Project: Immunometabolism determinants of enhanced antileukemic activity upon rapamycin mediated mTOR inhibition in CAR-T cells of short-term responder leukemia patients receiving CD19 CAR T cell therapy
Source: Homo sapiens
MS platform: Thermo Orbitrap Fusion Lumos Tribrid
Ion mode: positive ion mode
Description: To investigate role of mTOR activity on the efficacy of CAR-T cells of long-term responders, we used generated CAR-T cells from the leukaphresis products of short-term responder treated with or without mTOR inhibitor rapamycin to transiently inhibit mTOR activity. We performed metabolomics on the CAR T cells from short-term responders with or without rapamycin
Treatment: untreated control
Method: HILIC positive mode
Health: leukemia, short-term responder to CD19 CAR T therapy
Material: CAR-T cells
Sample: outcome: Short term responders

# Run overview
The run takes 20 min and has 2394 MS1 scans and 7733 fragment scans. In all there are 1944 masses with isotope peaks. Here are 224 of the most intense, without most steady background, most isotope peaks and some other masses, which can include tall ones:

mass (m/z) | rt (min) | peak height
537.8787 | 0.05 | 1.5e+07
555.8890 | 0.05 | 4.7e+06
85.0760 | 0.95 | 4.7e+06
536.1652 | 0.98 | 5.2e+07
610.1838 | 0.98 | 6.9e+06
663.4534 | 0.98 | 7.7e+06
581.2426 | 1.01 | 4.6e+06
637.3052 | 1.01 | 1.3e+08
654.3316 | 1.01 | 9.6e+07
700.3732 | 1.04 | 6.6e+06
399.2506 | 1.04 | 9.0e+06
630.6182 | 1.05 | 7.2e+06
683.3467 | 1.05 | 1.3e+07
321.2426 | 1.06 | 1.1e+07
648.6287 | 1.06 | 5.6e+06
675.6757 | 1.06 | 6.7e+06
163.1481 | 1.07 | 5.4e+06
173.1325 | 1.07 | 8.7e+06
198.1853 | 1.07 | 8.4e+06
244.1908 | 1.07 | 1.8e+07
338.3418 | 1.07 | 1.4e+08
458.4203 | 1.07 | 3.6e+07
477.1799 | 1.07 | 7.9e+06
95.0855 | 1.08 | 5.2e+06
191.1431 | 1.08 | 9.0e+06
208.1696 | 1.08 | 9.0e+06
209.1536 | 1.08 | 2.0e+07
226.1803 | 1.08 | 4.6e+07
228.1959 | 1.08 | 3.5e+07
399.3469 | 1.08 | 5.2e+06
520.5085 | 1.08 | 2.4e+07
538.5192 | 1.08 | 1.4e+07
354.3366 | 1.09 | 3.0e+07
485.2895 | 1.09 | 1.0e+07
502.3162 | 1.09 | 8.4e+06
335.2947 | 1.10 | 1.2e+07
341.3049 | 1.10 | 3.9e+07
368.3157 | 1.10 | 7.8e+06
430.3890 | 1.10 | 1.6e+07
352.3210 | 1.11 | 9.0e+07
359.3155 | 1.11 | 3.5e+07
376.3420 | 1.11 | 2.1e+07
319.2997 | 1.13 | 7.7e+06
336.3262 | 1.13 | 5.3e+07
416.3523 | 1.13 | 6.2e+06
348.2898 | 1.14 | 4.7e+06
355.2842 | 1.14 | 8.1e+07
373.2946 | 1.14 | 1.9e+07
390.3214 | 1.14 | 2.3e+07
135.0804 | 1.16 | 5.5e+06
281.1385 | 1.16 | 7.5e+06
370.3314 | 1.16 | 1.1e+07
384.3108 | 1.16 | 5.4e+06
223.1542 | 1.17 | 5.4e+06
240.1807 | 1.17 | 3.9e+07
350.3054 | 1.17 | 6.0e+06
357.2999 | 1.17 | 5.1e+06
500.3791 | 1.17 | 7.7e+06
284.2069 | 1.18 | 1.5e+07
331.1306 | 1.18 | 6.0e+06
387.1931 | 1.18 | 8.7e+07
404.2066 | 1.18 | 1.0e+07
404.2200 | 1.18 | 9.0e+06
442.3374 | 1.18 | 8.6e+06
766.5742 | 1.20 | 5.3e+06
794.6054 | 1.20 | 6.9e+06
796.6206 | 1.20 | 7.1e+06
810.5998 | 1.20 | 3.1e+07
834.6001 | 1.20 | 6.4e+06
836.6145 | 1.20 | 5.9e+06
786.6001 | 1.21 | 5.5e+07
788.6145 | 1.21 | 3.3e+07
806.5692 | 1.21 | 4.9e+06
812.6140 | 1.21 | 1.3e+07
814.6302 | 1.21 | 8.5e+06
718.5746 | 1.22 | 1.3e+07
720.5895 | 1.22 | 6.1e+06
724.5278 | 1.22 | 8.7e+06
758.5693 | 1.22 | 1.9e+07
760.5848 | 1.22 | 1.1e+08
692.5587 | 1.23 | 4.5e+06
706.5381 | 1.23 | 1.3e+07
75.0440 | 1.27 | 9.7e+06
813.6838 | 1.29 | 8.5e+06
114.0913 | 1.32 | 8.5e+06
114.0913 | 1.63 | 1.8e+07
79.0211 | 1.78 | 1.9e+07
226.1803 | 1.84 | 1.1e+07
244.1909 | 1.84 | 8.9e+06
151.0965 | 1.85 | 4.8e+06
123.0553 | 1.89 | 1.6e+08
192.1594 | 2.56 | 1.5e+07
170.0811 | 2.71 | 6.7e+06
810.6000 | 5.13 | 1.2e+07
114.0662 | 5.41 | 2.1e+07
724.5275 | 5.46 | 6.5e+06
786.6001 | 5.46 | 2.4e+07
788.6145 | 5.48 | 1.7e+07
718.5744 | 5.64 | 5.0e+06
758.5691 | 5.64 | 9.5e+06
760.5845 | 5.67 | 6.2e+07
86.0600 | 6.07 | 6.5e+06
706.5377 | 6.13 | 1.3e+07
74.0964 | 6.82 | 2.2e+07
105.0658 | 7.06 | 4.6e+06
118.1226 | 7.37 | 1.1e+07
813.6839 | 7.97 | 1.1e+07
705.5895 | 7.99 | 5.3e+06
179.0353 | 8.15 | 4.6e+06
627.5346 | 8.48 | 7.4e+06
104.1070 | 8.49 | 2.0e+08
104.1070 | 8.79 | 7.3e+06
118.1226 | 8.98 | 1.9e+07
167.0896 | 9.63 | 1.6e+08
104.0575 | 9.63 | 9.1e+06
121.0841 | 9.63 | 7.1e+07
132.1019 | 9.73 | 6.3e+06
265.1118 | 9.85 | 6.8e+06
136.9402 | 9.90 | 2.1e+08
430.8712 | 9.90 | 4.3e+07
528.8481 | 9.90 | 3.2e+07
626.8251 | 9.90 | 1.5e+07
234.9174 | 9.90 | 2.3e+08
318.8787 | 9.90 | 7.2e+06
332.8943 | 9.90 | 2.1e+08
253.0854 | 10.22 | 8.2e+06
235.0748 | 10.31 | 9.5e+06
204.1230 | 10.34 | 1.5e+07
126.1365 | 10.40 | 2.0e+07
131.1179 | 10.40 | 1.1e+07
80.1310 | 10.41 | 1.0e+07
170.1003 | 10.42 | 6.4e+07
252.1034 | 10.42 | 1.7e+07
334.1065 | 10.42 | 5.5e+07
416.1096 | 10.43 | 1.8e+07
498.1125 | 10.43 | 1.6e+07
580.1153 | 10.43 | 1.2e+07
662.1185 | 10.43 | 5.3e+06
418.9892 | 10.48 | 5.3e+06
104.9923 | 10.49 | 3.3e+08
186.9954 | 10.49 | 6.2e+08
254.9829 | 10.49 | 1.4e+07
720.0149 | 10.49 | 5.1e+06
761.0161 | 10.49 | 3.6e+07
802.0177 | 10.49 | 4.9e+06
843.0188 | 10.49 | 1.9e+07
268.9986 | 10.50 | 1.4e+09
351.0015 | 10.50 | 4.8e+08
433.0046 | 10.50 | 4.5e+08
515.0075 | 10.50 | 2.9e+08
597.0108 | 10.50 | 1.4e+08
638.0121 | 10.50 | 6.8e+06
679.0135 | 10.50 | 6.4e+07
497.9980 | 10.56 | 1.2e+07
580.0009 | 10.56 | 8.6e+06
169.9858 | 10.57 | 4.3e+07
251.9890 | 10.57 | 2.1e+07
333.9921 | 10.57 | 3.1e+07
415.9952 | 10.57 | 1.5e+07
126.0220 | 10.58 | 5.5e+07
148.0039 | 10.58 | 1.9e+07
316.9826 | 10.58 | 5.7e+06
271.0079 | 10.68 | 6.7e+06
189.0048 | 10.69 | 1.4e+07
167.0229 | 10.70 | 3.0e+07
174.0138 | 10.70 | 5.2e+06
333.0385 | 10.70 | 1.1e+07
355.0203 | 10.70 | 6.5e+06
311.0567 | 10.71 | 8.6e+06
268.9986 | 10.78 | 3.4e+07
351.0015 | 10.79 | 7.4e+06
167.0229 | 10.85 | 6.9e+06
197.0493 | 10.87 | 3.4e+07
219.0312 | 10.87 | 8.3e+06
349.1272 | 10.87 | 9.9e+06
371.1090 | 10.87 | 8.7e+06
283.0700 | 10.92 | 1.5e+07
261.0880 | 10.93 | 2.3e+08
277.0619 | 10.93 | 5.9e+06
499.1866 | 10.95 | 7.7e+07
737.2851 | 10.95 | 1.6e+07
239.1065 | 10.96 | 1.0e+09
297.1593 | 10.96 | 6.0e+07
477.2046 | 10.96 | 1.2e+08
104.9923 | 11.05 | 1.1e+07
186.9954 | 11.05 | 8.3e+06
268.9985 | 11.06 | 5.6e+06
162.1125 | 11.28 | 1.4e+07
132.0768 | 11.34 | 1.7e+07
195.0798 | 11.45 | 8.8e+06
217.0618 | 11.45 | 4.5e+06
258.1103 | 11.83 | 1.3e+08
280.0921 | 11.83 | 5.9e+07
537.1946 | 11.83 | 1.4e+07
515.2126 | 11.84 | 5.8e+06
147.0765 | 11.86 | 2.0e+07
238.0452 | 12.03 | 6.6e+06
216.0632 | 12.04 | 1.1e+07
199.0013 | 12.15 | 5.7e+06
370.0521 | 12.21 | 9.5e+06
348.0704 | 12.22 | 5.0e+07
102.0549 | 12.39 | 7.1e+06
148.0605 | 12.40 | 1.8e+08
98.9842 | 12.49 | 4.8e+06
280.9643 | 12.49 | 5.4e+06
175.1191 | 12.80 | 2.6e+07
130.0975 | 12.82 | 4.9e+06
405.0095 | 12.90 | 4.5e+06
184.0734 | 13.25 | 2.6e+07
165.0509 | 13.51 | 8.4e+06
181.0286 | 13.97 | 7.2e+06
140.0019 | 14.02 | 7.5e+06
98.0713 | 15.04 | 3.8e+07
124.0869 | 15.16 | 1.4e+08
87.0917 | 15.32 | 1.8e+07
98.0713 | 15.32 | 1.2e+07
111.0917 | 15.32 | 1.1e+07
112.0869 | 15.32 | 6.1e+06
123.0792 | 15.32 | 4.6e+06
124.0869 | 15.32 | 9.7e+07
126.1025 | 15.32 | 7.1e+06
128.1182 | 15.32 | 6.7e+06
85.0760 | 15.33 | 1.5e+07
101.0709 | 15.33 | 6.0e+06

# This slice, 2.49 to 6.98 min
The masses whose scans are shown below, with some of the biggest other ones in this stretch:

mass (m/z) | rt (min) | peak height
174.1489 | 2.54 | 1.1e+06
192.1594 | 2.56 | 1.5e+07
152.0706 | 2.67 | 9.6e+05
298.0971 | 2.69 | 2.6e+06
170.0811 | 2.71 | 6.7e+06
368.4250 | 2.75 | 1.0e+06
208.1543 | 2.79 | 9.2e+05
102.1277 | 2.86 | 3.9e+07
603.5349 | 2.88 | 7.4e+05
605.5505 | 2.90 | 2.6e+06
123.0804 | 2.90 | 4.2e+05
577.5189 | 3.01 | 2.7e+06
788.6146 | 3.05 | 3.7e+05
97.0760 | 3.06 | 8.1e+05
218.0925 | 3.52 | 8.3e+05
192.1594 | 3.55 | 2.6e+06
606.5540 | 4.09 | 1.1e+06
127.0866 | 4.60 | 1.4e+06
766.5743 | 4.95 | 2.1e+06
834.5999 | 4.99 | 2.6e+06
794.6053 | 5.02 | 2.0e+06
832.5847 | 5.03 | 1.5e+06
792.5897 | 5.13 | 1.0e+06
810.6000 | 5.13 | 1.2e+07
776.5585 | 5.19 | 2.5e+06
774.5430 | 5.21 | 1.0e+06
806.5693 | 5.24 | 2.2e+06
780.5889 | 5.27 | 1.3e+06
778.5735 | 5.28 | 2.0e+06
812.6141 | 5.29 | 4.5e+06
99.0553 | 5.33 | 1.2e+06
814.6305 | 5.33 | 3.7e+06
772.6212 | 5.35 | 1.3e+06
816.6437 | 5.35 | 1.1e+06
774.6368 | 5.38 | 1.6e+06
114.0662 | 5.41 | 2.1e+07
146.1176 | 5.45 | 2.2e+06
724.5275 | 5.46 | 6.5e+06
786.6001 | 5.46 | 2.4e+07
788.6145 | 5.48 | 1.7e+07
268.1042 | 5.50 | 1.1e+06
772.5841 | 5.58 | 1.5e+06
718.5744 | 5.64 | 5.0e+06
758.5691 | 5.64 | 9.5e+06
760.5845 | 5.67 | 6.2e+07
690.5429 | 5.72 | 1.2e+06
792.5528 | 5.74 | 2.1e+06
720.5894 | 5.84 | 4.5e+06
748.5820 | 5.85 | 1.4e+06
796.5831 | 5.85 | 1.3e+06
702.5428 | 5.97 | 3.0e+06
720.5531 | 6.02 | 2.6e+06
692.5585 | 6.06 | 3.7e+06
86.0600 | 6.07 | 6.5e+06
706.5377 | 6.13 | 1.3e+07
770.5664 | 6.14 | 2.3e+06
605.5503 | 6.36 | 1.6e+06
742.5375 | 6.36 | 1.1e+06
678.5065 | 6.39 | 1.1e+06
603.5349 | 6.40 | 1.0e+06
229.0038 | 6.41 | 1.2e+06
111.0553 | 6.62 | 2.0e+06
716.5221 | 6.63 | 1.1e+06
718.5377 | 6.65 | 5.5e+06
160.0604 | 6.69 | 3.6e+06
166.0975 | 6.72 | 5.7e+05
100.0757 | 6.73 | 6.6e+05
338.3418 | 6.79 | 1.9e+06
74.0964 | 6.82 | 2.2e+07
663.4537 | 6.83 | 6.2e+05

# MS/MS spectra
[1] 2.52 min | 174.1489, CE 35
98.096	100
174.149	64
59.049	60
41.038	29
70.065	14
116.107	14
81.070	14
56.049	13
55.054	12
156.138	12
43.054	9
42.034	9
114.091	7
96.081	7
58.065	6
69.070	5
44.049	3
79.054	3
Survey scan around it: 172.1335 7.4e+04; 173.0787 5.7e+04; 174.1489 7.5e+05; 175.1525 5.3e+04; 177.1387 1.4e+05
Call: Composition C9H20NO2+; not identified further. Estimated probability 1.00.
Peak assignments: 41.038 = C3H5+ | 42.034 = C2H4N+ | 43.054 = C3H7+ | 55.054 = C4H7+ | 56.049 = C3H6N+ | 58.065 = C3H8N+ | 59.049 = C3H7O+ | 69.070 = C5H9+ | 70.065 = C4H8N+ | 81.070 = C6H9+ | 96.081 = C6H10N+ | 98.096 = C6H12N+ | 114.091 = C6H12NO+ | 116.107 = C6H14NO+ | 156.138 = C9H18NO+ | 174.149 = C9H20NO2+ (precursor)

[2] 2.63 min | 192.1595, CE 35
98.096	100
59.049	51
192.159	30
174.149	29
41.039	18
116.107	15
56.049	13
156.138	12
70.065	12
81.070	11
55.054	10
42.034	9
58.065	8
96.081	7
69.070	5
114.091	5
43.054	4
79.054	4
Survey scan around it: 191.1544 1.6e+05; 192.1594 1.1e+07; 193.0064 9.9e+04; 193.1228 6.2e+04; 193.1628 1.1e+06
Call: [M+H]+, C9H21NO3, CC(O)CN(CC(C)O)CC(C)O, Triisopropanolamine [level 2].
Peak assignments: 41.039 = C3H5+ | 42.034 = C2H4N+ | 43.054 = C3H7+ | 55.054 = C4H7+ | 56.049 = C3H6N+ | 58.065 = C3H8N+ | 59.049 = C3H7O+ | 69.070 = C5H9+ | 70.065 = C4H8N+ | 79.054 = C6H7+ | 81.070 = C6H9+ | 96.081 = C6H10N+ | 98.096 = C6H12N+ | 114.091 = C6H12NO+ | 116.107 = C6H14NO+ | 156.138 = C9H18NO+ | 174.149 = C9H20NO2+ | 192.159 = C9H22NO3+ (precursor)

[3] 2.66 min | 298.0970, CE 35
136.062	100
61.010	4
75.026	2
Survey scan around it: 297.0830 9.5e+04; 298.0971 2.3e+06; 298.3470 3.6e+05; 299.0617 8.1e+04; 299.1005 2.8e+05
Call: [M+H]+, C11H15N5O3S, CSCC1OC(n2cnc3c(N)ncnc32)C(O)C1O, 5'-methylthioadenosine [level 2]. Class: Nucleosides, nucleotides, and analogues > 5-deoxyribonucleosides.
Peak assignments: 61.010 = C2H5S+ | 75.026 = C3H7S+ | 136.062 = C5H6N5+ protonated adenine

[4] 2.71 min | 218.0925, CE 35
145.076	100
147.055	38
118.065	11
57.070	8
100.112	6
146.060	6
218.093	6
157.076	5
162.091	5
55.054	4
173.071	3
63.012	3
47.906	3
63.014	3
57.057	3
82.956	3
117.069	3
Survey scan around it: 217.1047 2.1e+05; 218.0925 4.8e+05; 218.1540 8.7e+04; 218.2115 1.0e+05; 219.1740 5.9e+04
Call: C11H12N3O2+; most likely C11H11N3O2 as [M+H]+. No structure assigned. Estimated probability 0.84.
Peak assignments: 118.065 = C8H8N+ | 145.076 = C9H9N2+ | 146.060 = C9H8NO+ | 147.055 = C8H7N2O+ | 157.076 = C10H9N2+ | 162.091 = C10H12NO+ | 218.093 = C11H12N3O2+ (precursor)

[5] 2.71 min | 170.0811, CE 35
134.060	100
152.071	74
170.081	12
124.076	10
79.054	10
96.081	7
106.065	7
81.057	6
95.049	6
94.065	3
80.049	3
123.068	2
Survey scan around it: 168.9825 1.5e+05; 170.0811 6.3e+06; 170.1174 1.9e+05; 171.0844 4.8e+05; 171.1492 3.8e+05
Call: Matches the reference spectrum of pyridoxine. Formula C8H11NO3, ion [M+H]+, structure Cc1ncc(CO)c(CO)c1O. Regioisomers cannot be ruled out by MS2. Compound class: Organoheterocyclic compounds / Pyridines and derivatives.
Peak assignments: 79.054 = C6H7+ | 80.049 = C5H6N+ | 94.065 = C6H8N+ | 96.081 = C6H10N+ | 106.065 = C7H8N+ | 124.076 = C7H10NO+ | 134.060 = C8H8NO+ | 152.071 = C8H10NO2+ | 170.081 = C8H12NO3+ (precursor)

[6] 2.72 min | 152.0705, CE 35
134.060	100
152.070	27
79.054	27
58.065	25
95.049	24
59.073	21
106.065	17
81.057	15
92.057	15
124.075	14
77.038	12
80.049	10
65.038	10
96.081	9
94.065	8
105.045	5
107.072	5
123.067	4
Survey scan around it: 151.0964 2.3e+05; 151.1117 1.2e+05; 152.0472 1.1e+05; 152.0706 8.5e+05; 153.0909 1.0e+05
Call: Comes out with scan 5, and the two masses fit one molecule, C8H11NO3, as [M+H]+ there and [M+H-H2O]+ here. So this ion is probably C8H10NO2+.
Peak assignments: 65.038 = C5H5+ | 77.038 = C6H5+ | 79.054 = C6H7+ | 80.049 = C5H6N+ | 94.065 = C6H8N+ | 95.049 = C6H7O+ | 96.081 = C6H10N+ | 106.065 = C7H8N+ | 124.075 = C7H10NO+ | 134.060 = C8H8NO+ | 152.070 = C8H10NO2+ (precursor)

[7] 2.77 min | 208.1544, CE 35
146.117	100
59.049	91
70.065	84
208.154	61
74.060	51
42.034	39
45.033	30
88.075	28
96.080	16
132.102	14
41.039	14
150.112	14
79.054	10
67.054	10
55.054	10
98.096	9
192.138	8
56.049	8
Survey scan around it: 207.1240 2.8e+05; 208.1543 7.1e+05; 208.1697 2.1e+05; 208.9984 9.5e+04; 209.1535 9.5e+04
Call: Composition C9H22NO4+; not identified further. Estimated probability 1.00.
Possible structures for C9H22NO4 [M]+ (probability): tris(2-hydroxyethyl)-(2-hydroxypropyl)azanium, CC(O)C[N+](CCO)(CCO)CCO (19%) | something else (81%)
Peak assignments: 41.039 = C3H5+ | 42.034 = C2H4N+ | 45.033 = C2H5O+ | 55.054 = C4H7+ | 56.049 = C3H6N+ | 59.049 = C3H7O+ | 67.054 = C5H7+ | 70.065 = C4H8N+ | 74.060 = C3H8NO+ | 79.054 = C6H7+ | 88.075 = C4H10NO+ | 96.080 = C6H10N+ | 98.096 = C6H12N+ | 132.102 = C6H14NO2+ | 146.117 = C7H16NO2+ | 150.112 = C6H16NO3+ | 208.154 = C9H22NO4+ (precursor)

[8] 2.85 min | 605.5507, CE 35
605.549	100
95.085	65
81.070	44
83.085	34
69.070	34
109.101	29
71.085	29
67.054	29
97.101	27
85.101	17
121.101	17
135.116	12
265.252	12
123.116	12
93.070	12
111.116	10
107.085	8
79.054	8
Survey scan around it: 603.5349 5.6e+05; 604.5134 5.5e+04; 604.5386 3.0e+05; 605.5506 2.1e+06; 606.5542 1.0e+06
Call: Composition C39H73O4+; not identified further. Estimated probability 1.00. Class: Glycerolipids.
Peak assignments: 67.054 = C5H7+ | 69.070 = C5H9+ | 71.085 = C5H11+ | 79.054 = C6H7+ | 81.070 = C6H9+ | 83.085 = C6H11+ | 85.101 = C6H13+ | 93.070 = C7H9+ | 95.085 = C7H11+ | 97.101 = C7H13+ | 107.085 = C8H11+ | 109.101 = C8H13+ | 111.116 = C8H15+ | 121.101 = C9H13+ | 123.116 = C9H15+ | 135.116 = C10H15+ | 265.252 = C18H33O+ | 605.549 = C39H73O4+ (precursor)

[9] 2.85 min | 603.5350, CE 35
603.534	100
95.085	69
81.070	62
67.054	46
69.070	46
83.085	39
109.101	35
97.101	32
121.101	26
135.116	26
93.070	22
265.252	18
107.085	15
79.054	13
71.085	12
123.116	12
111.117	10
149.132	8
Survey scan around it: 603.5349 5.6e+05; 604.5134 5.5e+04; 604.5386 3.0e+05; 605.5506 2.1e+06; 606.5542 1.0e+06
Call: C39H71O4+; most likely C39H72O5 as [M+H-H2O]+. No structure assigned. Estimated probability 0.94. Class: Glycerolipids.
Peak assignments: 67.054 = C5H7+ | 69.070 = C5H9+ | 71.085 = C5H11+ | 79.054 = C6H7+ | 81.070 = C6H9+ | 83.085 = C6H11+ | 93.070 = C7H9+ | 95.085 = C7H11+ | 97.101 = C7H13+ | 107.085 = C8H11+ | 109.101 = C8H13+ | 111.117 = C8H15+ | 121.101 = C9H13+ | 123.116 = C9H15+ | 135.116 = C10H15+ | 149.132 = C11H17+ | 265.252 = C18H33O+ | 603.534 = C39H71O4+ (precursor)

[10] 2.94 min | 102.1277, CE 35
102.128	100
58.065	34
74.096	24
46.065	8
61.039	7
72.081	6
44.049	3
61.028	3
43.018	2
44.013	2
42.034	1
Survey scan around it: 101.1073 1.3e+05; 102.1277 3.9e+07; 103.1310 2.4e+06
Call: Composition C6H16N+; not identified further. Estimated probability 0.98. Class: Organonitrogen compounds.
Peak assignments: 44.049 = C2H6N+ | 46.065 = C2H8N+ | 58.065 = C3H8N+ | 72.081 = C4H10N+ | 74.096 = C4H12N+ | 102.128 = C6H16N+ (precursor)

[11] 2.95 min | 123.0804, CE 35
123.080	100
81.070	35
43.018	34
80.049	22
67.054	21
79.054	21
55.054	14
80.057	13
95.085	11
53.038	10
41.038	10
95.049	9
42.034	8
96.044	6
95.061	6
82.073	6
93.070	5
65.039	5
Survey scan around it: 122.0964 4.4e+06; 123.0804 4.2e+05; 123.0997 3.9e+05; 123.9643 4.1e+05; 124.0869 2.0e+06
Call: Composition C8H11O+; not identified further. Estimated probability 1.00.
Peak assignments: 41.038 = C3H5+ | 43.018 = C2H3O+ | 53.038 = C4H5+ | 55.054 = C4H7+ | 65.039 = C5H5+ | 67.054 = C5H7+ | 79.054 = C6H7+ | 81.070 = C6H9+ | 93.070 = C7H9+ | 95.049 = C6H7O+ | 95.085 = C7H11+ | 123.080 = C8H11O+ (precursor)

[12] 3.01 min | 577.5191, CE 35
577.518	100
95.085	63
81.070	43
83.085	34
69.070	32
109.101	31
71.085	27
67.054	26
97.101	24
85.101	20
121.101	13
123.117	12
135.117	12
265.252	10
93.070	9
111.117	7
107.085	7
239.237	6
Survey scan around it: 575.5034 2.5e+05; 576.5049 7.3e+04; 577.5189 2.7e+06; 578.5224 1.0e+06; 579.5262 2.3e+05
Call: Ion formula probably C37H69O4+.
Peak assignments: 67.054 = C5H7+ | 69.070 = C5H9+ | 71.085 = C5H11+ | 81.070 = C6H9+ | 83.085 = C6H11+ | 85.101 = C6H13+ | 93.070 = C7H9+ | 95.085 = C7H11+ | 97.101 = C7H13+ | 107.085 = C8H11+ | 109.101 = C8H13+ | 111.117 = C8H15+ | 121.101 = C9H13+ | 123.117 = C9H15+ | 135.117 = C10H15+ | 239.237 = C16H31O+ | 265.252 = C18H33O+ | 577.518 = C37H69O4+ (precursor)

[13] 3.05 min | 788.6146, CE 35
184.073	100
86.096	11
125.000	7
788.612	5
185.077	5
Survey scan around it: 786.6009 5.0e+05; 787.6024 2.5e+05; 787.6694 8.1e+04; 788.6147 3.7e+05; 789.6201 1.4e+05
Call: PC 36:1, C44H86NO8P, [M+H]+; phosphatidylcholine by its class-specific fragments. Sum composition; the individual chains are not resolved.
Peak assignments: 86.096 = C5H12N+ | 125.000 = C2H6O4P+ | 184.073 = C5H15NO4P+ | 788.612 = C44H87NO8P+ (precursor)

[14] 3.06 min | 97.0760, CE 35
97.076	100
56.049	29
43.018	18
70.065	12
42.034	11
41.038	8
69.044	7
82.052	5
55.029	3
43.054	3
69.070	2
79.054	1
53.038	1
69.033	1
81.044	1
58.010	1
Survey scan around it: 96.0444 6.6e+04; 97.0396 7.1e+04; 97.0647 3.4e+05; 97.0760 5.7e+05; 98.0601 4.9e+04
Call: Composition C5H9N2+; not identified further. Estimated probability 1.00.
Peak assignments: 41.038 = C3H5+ | 42.034 = C2H4N+ | 43.054 = C3H7+ | 53.038 = C4H5+ | 55.029 = C2H3N2+ | 56.049 = C3H6N+ | 69.044 = C3H5N2+ | 70.065 = C4H8N+ | 97.076 = C5H9N2+ (precursor)

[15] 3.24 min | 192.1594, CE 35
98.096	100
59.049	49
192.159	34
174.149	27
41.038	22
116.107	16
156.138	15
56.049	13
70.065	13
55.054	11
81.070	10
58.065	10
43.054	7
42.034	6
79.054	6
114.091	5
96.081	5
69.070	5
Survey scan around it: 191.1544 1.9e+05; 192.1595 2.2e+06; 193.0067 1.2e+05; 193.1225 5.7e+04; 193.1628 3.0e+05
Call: Putatively Triisopropanolamine (C9H21NO3, [M+H]+): C(C(C)O)N(CC(C)O)CC(C)O.
Peak assignments: 41.038 = C3H5+ | 42.034 = C2H4N+ | 43.054 = C3H7+ | 55.054 = C4H7+ | 56.049 = C3H6N+ | 58.065 = C3H8N+ | 59.049 = C3H7O+ | 69.070 = C5H9+ | 70.065 = C4H8N+ | 79.054 = C6H7+ | 81.070 = C6H9+ | 96.081 = C6H10N+ | 98.096 = C6H12N+ | 114.091 = C6H12NO+ | 116.107 = C6H14NO+ | 156.138 = C9H18NO+ | 174.149 = C9H20NO2+ | 192.159 = C9H22NO3+ (precursor)

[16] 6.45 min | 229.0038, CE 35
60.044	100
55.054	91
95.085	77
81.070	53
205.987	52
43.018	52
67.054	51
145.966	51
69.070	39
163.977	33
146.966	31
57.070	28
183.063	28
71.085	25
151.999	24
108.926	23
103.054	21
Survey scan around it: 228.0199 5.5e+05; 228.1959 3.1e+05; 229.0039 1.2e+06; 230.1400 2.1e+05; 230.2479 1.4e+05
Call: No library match. Formula: undetermined.

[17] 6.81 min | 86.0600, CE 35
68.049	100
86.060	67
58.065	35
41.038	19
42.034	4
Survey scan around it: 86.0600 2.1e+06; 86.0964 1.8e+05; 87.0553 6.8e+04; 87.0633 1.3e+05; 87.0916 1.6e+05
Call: C4H8NO+; most likely C4H7NO as [M+H]+. No structure assigned. Estimated probability 0.91.
Peak assignments: 41.038 = C3H5+ | 58.065 = C3H8N+ | 68.049 = C4H6N+ | 86.060 = C4H8NO+ (precursor)

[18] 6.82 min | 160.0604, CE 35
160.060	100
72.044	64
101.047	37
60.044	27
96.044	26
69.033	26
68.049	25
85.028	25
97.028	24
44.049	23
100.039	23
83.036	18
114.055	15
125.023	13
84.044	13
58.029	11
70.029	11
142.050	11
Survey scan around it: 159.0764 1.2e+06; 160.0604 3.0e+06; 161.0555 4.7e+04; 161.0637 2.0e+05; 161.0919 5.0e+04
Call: Level 3: related to the [M+H-H2O]+ ion of 2-amino-3,4,5,6-tetrahydroxyhexanal, NC(C=O)C(O)C(O)C(O)CO, with -H2 (-2.0157 Da). That gives C6H10NO4+. The formula is firmer than the structure.
Peak assignments: 44.049 = C2H6N+ | 58.029 = C2H4NO+ | 60.044 = C2H6NO+ | 68.049 = C4H6N+ | 69.033 = C4H5O+ | 70.029 = C3H4NO+ | 72.044 = C3H6NO+ | 84.044 = C4H6NO+ | 85.028 = C4H5O2+ | 96.044 = C5H6NO+ | 97.028 = C5H5O2+ | 100.039 = C4H6NO2+ | 114.055 = C5H8NO2+ | 125.023 = C6H5O3+ | 142.050 = C6H8NO3+ | 160.060 = C6H10NO4+ (precursor)

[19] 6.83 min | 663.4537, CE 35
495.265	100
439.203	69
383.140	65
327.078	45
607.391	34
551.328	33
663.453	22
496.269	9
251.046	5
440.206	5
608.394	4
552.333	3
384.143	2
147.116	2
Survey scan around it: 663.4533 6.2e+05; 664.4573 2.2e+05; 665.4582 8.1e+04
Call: [M+H]+, C42H63O4P, CC(C)(C)c1ccc(OP(=O)(Oc2ccc(C(C)(C)C)cc2C(C)(C)C)Oc2ccc(C(C)(C)C)cc2C(C)(C)C)c(C(C)(C)C)c1, Tris(2,4-di-tert-butylphenyl)phosphate [level 2] Isomers are not excluded. Compound class: Organic phosphoric acids and derivatives.
Peak assignments: 327.078 = C18H16O4P+ | 383.140 = C22H24O4P+ | 439.203 = C26H32O4P+ | 495.265 = C30H40O4P+ | 551.328 = C34H48O4P+ | 607.391 = C38H56O4P+ | 663.453 = C42H64O4P+ (precursor)

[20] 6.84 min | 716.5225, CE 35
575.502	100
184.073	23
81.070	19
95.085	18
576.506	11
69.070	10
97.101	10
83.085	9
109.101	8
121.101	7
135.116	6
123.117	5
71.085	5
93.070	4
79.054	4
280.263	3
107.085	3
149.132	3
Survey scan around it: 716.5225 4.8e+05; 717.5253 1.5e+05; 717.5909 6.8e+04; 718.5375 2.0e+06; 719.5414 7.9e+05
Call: Composition C39H75NO8P+; not identified further. Estimated probability 1.00.
Peak assignments: 69.070 = C5H9+ | 71.085 = C5H11+ | 81.070 = C6H9+ | 83.085 = C6H11+ | 93.070 = C7H9+ | 95.085 = C7H11+ | 97.101 = C7H13+ | 109.101 = C8H13+ | 121.101 = C9H13+ | 123.117 = C9H15+ | 135.116 = C10H15+ | 184.073 = C5H15NO4P+ | 575.502 = C37H67O4+

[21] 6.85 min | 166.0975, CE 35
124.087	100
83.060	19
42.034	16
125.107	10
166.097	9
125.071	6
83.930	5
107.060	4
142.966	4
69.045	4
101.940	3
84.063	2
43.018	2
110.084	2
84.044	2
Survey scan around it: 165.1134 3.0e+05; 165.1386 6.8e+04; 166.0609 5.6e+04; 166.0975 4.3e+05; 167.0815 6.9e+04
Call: C8H12N3O+; most likely C8H11N3O as [M+H]+. No structure assigned. Estimated probability 0.99.
Peak assignments: 42.034 = C2H4N+ | 83.060 = C4H7N2+ | 124.087 = C6H10N3+ | 125.071 = C6H9N2O+ | 166.097 = C8H12N3O+ (precursor)

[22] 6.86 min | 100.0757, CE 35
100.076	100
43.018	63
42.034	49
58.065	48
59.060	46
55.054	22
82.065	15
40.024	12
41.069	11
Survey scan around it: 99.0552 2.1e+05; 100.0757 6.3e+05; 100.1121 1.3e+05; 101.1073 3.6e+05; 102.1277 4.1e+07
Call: Composition C5H10NO+; not identified further. Estimated probability 1.00. Class: Organooxygen compounds.
Peak assignments: 42.034 = C2H4N+ | 43.018 = C2H3O+ | 55.054 = C4H7+ | 58.065 = C3H8N+ | 82.065 = C5H8N+ | 100.076 = C5H10NO+ (precursor)

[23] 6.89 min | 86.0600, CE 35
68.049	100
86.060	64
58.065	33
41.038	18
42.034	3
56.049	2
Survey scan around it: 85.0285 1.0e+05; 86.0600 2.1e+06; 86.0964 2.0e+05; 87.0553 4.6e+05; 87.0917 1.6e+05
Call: Composition C4H8NO+; not identified further. Estimated probability 1.00.
Peak assignments: 41.038 = C3H5+ | 58.065 = C3H8N+ | 68.049 = C4H6N+ | 86.060 = C4H8NO+ (precursor)

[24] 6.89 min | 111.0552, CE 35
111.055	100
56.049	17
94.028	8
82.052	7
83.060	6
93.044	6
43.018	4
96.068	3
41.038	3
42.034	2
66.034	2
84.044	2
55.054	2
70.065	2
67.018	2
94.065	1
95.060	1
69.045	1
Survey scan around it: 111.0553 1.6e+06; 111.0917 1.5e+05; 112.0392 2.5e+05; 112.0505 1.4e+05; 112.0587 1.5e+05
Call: Composition C5H7N2O+; not identified further. May be an in-source fragment. Estimated probability 1.00.
Peak assignments: 41.038 = C3H5+ | 42.034 = C2H4N+ | 43.018 = C2H3O+ | 55.054 = C4H7+ | 56.049 = C3H6N+ | 66.034 = C4H4N+ | 67.018 = C4H3O+ | 69.045 = C3H5N2+ | 83.060 = C4H7N2+ | 84.044 = C4H6NO+ | 93.044 = C5H5N2+ | 94.028 = C5H4NO+ | 111.055 = C5H7N2O+ (precursor)

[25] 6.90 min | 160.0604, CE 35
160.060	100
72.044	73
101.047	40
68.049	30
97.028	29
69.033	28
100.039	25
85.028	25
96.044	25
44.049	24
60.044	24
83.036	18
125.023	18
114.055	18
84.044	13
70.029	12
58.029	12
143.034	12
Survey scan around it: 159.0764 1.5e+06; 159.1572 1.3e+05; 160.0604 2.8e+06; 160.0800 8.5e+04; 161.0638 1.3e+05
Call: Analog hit: 2-amino-3,4,5,6-tetrahydroxyhexanal | NC(C=O)C(O)C(O)C(O)CO | [M+H-H2O]+ | delta -2.0157 | -H2. Ion formula C6H10NO4+. The formula is firmer than the structure.
Peak assignments: 44.049 = C2H6N+ | 58.029 = C2H4NO+ | 60.044 = C2H6NO+ | 68.049 = C4H6N+ | 69.033 = C4H5O+ | 70.029 = C3H4NO+ | 72.044 = C3H6NO+ | 84.044 = C4H6NO+ | 85.028 = C4H5O2+ | 96.044 = C5H6NO+ | 97.028 = C5H5O2+ | 100.039 = C4H6NO2+ | 114.055 = C5H8NO2+ | 125.023 = C6H5O3+ | 143.034 = C6H7O4+ | 160.060 = C6H10NO4+ (precursor)

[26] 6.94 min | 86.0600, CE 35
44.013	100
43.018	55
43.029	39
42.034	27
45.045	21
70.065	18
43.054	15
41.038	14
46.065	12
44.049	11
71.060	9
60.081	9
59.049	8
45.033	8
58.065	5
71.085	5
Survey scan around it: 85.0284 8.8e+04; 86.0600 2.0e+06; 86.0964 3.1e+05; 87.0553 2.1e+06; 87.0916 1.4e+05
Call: Composition C4H8NO+; not identified further. Estimated probability 0.99.
Peak assignments: 41.038 = C3H5+ | 42.034 = C2H4N+ | 43.018 = C2H3O+ | 43.054 = C3H7+ | 44.013 = CH2NO+ | 44.049 = C2H6N+ | 45.033 = C2H5O+ | 58.065 = C3H8N+ | 59.049 = C3H7O+

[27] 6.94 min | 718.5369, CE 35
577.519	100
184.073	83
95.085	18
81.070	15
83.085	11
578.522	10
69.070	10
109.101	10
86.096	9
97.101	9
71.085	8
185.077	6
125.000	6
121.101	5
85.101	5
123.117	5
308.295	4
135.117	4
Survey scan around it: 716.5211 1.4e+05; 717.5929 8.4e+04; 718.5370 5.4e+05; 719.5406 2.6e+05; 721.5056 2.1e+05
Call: Composition C39H77NO8P+; not identified further. Estimated probability 0.98. Class: Glycerophospholipids.
Peak assignments: 69.070 = C5H9+ | 71.085 = C5H11+ | 81.070 = C6H9+ | 83.085 = C6H11+ | 85.101 = C6H13+ | 86.096 = C5H12N+ | 95.085 = C7H11+ | 97.101 = C7H13+ | 109.101 = C8H13+ | 121.101 = C9H13+ | 123.117 = C9H15+ | 125.000 = C2H6O4P+ | 184.073 = C5H15NO4P+ | 577.519 = C37H69O4+

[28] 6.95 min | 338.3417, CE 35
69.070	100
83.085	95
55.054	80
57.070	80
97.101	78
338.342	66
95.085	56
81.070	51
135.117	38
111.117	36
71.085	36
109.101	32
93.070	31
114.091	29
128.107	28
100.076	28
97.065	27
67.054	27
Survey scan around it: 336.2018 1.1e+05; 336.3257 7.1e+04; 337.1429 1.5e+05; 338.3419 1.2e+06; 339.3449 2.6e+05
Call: C22H44NO+; most likely C22H43NO as [M+H]+. No structure assigned. Estimated probability 0.96. Class: Fatty Acyls.
Peak assignments: 55.054 = C4H7+ | 57.070 = C4H9+ | 67.054 = C5H7+ | 69.070 = C5H9+ | 71.085 = C5H11+ | 81.070 = C6H9+ | 83.085 = C6H11+ | 93.070 = C7H9+ | 95.085 = C7H11+ | 97.065 = C6H9O+ | 97.101 = C7H13+ | 100.076 = C5H10NO+ | 109.101 = C8H13+ | 111.117 = C8H15+ | 114.091 = C6H12NO+ | 128.107 = C7H14NO+ | 135.117 = C10H15+ | 338.342 = C22H44NO+ (precursor)

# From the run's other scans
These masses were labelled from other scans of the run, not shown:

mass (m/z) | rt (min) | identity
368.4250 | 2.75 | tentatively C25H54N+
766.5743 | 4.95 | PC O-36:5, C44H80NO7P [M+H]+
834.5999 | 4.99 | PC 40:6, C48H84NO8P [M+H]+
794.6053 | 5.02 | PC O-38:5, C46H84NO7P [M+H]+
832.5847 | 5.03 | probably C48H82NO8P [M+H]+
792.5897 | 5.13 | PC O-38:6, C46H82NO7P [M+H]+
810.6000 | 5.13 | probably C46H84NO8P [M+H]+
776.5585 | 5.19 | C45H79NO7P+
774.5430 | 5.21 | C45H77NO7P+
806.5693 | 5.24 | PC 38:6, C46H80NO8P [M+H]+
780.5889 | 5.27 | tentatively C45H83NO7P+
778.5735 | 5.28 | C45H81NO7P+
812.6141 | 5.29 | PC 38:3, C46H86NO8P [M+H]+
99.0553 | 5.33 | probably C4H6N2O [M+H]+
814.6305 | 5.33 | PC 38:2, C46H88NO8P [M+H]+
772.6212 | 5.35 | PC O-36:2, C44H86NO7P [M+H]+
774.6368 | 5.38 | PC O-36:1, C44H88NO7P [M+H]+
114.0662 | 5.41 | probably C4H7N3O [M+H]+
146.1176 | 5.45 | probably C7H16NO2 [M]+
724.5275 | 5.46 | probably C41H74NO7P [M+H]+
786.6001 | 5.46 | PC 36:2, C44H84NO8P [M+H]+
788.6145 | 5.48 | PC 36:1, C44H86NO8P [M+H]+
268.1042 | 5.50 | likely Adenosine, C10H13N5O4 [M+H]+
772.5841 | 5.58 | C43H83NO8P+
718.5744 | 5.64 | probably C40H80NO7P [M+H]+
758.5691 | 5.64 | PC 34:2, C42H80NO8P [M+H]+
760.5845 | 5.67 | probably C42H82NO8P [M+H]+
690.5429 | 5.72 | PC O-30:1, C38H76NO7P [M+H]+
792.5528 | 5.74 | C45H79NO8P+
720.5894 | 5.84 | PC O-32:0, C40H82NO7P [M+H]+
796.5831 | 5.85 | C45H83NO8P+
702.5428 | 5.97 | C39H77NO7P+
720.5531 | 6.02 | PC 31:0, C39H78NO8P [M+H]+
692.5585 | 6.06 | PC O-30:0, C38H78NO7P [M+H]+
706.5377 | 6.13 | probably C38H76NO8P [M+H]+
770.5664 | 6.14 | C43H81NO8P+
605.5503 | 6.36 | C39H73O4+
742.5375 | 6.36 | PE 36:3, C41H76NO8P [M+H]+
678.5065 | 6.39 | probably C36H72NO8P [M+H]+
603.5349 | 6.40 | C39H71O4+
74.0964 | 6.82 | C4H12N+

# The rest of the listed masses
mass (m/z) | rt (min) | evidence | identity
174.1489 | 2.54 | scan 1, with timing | probably [M+H-H2O]+ of the molecule that gives 192.1594 (putatively Triisopropanolamine), usually a lab contaminant
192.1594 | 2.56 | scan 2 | putatively Triisopropanolamine, C9H21NO3 [M+H]+, usually a lab contaminant
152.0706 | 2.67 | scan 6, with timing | probably [M+H-H2O]+ of the molecule that gives 170.0811 (putatively pyridoxine)
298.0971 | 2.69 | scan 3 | putatively 5'-methylthioadenosine, C11H15N5O3S [M+H]+
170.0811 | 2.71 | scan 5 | putatively pyridoxine, C8H11NO3 [M+H]+
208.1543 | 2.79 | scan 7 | C9H22NO4+
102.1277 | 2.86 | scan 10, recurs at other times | C6H16N+ (perhaps background, or a peak's tail)
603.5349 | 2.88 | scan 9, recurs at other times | probably C39H72O5 [M+H-H2O]+ (perhaps background, or a peak's tail)
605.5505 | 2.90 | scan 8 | C39H73O4+
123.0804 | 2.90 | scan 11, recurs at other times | C8H11O+ (perhaps background, or a peak's tail)
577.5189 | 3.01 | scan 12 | tentatively C37H69O4+
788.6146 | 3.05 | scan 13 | PC 36:1, C44H86NO8P [M+H]+
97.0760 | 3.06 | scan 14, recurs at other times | C5H9N2+ (perhaps background, or a peak's tail)
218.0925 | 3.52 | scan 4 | probably C11H11N3O2 [M+H]+
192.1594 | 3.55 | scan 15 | putatively Triisopropanolamine, C9H21NO3 [M+H]+, usually a lab contaminant
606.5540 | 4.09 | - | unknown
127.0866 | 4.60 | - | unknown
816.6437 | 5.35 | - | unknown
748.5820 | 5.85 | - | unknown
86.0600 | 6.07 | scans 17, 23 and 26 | probably C4H7NO [M+H]+
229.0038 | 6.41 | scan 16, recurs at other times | unknown (perhaps background, or a peak's tail)
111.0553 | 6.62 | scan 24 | C5H7N2O+
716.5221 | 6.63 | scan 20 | C39H75NO8P+
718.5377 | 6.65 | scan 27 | C39H77NO8P+
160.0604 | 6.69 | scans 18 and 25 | C6H10NO4+
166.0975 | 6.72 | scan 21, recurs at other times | probably C8H11N3O [M+H]+ (perhaps background, or a peak's tail)
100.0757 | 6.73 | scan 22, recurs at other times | C5H10NO+ (perhaps background, or a peak's tail)
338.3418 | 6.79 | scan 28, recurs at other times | probably C22H43NO [M+H]+ (perhaps background, or a peak's tail)
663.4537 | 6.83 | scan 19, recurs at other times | putatively Tris(2,4-di-tert-butylphenyl)phosphate, C42H63O4P [M+H]+, usually a lab contaminant (perhaps background, or a peak's tail)

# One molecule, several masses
- At 2.56 min, 2 masses probably come from one molecule, putatively Triisopropanolamine (C9H21NO3), usually a lab contaminant: 192.1594 [M+H]+ and 174.1489 [M+H-H2O]+.
- At 2.71 min, 2 masses probably come from one molecule, putatively pyridoxine (C8H11NO3): 170.0811 [M+H]+ and 152.0706 [M+H-H2O]+.